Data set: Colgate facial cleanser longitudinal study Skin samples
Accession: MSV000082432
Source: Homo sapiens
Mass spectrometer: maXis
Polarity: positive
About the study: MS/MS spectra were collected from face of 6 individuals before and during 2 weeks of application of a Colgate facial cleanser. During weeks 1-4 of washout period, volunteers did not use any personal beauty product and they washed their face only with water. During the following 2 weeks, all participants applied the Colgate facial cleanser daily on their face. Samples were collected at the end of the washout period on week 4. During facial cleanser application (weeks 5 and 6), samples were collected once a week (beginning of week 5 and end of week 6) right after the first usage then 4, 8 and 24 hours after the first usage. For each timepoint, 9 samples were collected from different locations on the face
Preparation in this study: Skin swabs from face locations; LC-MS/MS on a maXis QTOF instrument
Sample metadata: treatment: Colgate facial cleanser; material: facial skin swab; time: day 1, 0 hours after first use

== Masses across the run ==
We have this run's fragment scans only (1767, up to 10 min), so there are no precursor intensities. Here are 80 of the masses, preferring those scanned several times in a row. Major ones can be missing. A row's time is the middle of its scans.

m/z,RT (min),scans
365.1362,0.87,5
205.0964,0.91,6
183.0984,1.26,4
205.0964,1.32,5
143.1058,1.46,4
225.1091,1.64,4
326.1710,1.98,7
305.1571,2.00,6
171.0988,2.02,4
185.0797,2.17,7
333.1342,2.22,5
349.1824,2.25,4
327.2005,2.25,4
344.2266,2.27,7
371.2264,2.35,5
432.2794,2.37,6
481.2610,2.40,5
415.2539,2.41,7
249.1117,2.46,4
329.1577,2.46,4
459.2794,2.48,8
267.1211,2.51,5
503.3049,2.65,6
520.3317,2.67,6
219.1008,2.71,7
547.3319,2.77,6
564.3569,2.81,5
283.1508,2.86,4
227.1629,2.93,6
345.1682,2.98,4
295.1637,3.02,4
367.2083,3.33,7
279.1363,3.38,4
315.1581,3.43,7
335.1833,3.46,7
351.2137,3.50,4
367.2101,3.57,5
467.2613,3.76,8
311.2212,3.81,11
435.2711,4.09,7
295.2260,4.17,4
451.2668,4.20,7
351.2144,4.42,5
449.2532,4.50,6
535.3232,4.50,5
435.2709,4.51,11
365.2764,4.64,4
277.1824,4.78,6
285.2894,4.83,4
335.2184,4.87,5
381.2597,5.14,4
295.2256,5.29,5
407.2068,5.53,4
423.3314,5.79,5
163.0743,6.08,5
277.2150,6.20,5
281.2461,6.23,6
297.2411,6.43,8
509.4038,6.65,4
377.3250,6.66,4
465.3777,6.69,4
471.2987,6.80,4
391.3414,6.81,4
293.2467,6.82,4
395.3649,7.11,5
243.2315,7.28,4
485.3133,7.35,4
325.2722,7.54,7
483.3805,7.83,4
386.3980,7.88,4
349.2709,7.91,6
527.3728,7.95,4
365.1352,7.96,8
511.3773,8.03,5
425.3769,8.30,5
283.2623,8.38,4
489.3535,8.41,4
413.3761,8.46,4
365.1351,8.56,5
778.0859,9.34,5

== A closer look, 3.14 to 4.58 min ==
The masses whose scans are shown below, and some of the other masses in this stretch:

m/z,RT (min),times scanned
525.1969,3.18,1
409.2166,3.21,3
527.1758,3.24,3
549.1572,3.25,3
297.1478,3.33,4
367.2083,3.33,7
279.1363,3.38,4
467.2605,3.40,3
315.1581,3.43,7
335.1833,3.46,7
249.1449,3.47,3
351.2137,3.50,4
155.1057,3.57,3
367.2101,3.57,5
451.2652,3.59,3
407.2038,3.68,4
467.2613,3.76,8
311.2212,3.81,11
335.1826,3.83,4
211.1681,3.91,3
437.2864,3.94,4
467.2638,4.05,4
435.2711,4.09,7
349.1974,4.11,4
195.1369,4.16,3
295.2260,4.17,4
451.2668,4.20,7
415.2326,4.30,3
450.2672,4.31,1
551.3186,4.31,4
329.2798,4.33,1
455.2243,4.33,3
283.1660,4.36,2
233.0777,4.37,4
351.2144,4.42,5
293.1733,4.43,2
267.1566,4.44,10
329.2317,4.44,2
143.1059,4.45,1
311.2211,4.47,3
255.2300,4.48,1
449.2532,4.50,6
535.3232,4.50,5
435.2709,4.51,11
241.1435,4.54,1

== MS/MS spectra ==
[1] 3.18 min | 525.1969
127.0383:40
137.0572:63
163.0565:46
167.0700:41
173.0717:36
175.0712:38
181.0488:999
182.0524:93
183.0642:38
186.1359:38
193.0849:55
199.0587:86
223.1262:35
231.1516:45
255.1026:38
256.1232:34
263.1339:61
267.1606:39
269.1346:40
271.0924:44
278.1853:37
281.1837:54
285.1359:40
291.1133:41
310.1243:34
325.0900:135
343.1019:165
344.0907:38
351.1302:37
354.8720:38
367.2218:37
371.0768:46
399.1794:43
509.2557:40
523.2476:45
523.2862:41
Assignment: Ion formula C25H33O12+; adduct and structure open. (p = 0.90).
Annotated peaks: 167.0700: C9H11O3+; 181.0488: C9H9O4+; 193.0849: C11H13O3+; 199.0587: C9H11O5+; 325.0900: C15H17O8+; 343.1019: C15H19O9+; 399.1794: C23H27O6+

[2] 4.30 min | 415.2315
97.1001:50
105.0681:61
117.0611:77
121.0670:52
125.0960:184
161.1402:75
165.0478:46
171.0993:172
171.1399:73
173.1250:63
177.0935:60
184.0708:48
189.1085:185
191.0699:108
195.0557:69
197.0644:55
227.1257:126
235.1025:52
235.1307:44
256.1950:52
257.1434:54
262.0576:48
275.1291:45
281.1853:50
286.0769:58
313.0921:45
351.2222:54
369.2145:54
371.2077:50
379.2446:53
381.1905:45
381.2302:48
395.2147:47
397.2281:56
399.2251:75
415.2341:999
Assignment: Ion formula probably C21H35O8+. May be an in-source fragment.

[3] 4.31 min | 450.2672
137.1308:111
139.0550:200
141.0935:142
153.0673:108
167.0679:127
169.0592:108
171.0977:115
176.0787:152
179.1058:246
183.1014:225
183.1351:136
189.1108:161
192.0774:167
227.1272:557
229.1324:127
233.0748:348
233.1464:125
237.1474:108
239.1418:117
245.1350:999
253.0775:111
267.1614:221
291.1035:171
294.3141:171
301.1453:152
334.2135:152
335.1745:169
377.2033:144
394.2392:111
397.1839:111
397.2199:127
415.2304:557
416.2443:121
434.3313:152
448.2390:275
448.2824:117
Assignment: Ion formula C21H40NO9+; adduct and structure open. A better scan would help confirm this.

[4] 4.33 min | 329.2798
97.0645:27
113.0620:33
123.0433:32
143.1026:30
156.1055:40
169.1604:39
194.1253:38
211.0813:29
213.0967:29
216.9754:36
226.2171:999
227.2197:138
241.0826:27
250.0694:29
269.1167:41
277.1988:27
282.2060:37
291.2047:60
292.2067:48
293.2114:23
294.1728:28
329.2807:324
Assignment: Likely formula C18H36N2O3 ([M+H]+, ion C18H37N2O3+). A better scan would help confirm this. (p = 0.75).
Annotated peaks: 226.2171: C14H28NO+; 329.2807: precursor

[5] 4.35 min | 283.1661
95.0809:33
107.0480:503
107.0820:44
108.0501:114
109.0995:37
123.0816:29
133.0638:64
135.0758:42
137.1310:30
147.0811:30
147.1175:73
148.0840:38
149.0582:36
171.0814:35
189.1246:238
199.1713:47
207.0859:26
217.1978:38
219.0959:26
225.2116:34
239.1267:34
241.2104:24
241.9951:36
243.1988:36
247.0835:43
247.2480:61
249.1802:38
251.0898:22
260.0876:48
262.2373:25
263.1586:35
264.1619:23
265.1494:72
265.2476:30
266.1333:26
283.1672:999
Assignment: Likely formula C19H22O2 ([M+H]+, ion C19H23O2+). A better scan would help confirm this. (p = 0.77).
Possible structures for C19H22O2 [M+H]+ (probability): 4-[1-(4-hydroxyphenyl)-3-methylcyclohexyl]phenol, CC1CCCC(c2ccc(O)cc2)(c2ccc(O)cc2)C1 (7%); 4-[1-(4-hydroxyphenyl)-4-methylcyclohexyl]phenol, CC1CCC(c2ccc(O)cc2)(c2ccc(O)cc2)CC1 (3%); something else (90%)
Annotated peaks: 107.0480: C7H7O+; 133.0638: C9H9O+; 137.1310: C10H17+; 147.0811: C10H11O+; 147.1175: C11H15+; 149.0582: C9H9O2+; 171.0814: C12H11O+; 283.1672: precursor

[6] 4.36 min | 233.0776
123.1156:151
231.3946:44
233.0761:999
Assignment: Ion formula probably C11H14NaO4+. A better scan would help confirm this.

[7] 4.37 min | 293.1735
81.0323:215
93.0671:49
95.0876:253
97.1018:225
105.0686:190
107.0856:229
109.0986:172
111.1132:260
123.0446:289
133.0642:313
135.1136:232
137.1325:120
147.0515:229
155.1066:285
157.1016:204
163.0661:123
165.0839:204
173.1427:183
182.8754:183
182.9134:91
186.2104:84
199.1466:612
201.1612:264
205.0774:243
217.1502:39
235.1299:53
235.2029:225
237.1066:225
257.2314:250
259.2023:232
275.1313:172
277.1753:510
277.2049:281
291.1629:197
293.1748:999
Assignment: Ion formula probably C17H25O4+. A better scan would help confirm this.

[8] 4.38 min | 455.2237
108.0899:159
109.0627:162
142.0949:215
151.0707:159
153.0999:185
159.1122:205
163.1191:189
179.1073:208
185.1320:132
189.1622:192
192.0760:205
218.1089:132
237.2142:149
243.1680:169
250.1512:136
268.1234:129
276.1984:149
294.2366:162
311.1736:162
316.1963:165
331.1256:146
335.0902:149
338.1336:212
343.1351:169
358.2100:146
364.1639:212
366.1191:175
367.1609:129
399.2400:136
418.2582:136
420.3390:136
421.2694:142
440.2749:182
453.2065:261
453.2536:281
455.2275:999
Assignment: Ion formula probably C21H36NaO9+. This ion alone may not settle the call.

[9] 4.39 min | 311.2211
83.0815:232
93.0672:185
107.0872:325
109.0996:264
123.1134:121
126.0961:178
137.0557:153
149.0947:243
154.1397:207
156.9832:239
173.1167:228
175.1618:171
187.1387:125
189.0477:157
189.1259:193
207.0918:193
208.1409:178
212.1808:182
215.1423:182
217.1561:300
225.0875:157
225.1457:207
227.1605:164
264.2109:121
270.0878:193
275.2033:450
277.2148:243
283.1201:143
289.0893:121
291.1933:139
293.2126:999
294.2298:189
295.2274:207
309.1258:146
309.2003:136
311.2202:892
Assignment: Likely formula C18H30O4 ([M+H]+, ion C18H31O4+). Much of the strong signal is not assigned to this ion.

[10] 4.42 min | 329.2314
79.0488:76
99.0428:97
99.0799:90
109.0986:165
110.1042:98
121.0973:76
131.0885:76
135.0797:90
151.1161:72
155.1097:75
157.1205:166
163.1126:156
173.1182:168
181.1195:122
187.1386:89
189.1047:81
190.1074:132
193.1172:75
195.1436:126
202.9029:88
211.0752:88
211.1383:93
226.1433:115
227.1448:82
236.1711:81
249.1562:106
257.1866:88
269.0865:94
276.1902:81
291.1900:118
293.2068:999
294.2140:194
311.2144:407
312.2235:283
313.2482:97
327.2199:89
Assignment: Ion formula probably C18H33O5+. Much of the strong signal is not assigned to this ion.

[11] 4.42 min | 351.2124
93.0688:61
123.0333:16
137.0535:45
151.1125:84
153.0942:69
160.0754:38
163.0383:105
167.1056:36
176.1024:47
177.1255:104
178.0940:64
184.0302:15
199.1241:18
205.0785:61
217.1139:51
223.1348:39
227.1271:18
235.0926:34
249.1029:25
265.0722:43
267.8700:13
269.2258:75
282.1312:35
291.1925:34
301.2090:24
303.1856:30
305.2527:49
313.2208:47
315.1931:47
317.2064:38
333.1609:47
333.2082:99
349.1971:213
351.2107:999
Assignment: Ion formula probably C18H32NaO5+. This ion alone may not settle the call.

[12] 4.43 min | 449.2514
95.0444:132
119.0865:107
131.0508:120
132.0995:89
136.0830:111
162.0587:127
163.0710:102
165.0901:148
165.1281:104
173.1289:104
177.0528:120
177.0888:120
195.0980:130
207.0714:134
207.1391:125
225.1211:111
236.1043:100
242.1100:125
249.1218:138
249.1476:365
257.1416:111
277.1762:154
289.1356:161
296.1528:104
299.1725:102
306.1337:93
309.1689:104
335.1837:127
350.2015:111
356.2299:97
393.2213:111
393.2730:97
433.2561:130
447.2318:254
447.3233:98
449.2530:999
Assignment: By mass alone: 165.1281 C11H17O+, 119.0865 C9H11+.

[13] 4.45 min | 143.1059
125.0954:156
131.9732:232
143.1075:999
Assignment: Likely formula C8H14O2 ([M+H]+, ion C8H15O2+).

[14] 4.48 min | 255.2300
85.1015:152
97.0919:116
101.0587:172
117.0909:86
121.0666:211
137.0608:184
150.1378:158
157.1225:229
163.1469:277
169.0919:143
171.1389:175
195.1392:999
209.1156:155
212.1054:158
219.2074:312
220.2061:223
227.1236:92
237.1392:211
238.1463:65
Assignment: Ion formula C16H31O2+; adduct and structure open. A better scan would help confirm this. Much of the strong signal is not assigned to this ion.

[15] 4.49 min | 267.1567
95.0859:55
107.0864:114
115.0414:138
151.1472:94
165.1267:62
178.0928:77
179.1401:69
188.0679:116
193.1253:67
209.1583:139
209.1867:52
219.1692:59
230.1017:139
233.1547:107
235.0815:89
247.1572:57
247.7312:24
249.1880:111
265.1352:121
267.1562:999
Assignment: Ion formula probably C13H24NaO4+. A better scan would help confirm this.

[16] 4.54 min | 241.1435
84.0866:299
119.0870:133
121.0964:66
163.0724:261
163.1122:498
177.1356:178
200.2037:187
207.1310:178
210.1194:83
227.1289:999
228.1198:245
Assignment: Ion formula probably C13H21O4+. (p = 0.50).
Possible structures for C13H20O4 [M+H]+ (probability): CC(=O)OC12CCCC1C1(O)C(O)CCCC21 (14%); something else (86%)
Annotated peaks: 163.1122: C11H15O+ loss of C2H6O3; 227.1289: C12H19O4+ loss of CH2

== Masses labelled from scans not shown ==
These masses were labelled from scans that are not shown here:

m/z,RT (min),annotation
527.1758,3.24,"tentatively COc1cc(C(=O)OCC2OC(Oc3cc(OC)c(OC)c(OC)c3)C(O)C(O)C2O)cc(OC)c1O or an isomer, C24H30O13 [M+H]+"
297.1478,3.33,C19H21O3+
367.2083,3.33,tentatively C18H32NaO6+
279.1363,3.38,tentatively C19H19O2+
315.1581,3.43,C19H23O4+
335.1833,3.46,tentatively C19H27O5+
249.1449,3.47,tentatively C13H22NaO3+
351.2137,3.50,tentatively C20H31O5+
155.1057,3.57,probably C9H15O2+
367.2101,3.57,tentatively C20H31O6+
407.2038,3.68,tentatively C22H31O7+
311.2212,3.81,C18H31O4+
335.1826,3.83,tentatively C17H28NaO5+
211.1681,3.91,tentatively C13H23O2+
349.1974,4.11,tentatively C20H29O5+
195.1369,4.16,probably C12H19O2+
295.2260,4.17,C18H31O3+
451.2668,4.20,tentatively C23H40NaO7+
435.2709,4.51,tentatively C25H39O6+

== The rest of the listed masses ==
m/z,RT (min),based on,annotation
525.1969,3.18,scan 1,C25H33O12+
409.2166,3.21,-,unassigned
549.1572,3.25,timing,probably [M+Na]+ of the molecule that gives 527.1758 (C24H30O13)
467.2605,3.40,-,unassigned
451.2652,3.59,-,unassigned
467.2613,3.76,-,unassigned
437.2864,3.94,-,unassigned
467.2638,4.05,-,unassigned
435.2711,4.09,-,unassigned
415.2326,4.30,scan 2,tentatively C21H35O8+
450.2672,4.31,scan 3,probably C21H40NO9+
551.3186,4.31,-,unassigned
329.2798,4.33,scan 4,probably C18H36N2O3 [M+H]+
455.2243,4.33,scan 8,tentatively C21H36NaO9+
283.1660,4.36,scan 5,probably C19H22O2 [M+H]+
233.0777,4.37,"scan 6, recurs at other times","tentatively C11H14NaO4+ (perhaps background, or a peak's tail)"
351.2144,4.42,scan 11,tentatively C18H32NaO5+
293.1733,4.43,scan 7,tentatively C17H25O4+
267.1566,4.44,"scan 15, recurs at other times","tentatively C13H24NaO4+ (perhaps background, or a peak's tail)"
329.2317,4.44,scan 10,tentatively C18H33O5+ (the spectrum may be mixed)
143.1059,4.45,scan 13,probably C8H14O2 [M+H]+
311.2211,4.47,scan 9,probably C18H30O4 [M+H]+ (the spectrum may be mixed)
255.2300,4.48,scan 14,probably C16H31O2+ (the spectrum may be mixed)
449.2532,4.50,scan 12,unassigned
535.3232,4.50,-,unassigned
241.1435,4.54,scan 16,tentatively C13H21O4+

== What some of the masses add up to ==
- At 3.24 min, 2 masses probably come from one molecule, tentatively COc1cc(C(=O)OCC2OC(Oc3cc(OC)c(OC)c(OC)c3)C(O)C(O)C2O)cc(OC)c1O or an isomer (C24H30O13): 527.1758 [M+H]+ and 549.1572 [M+Na]+.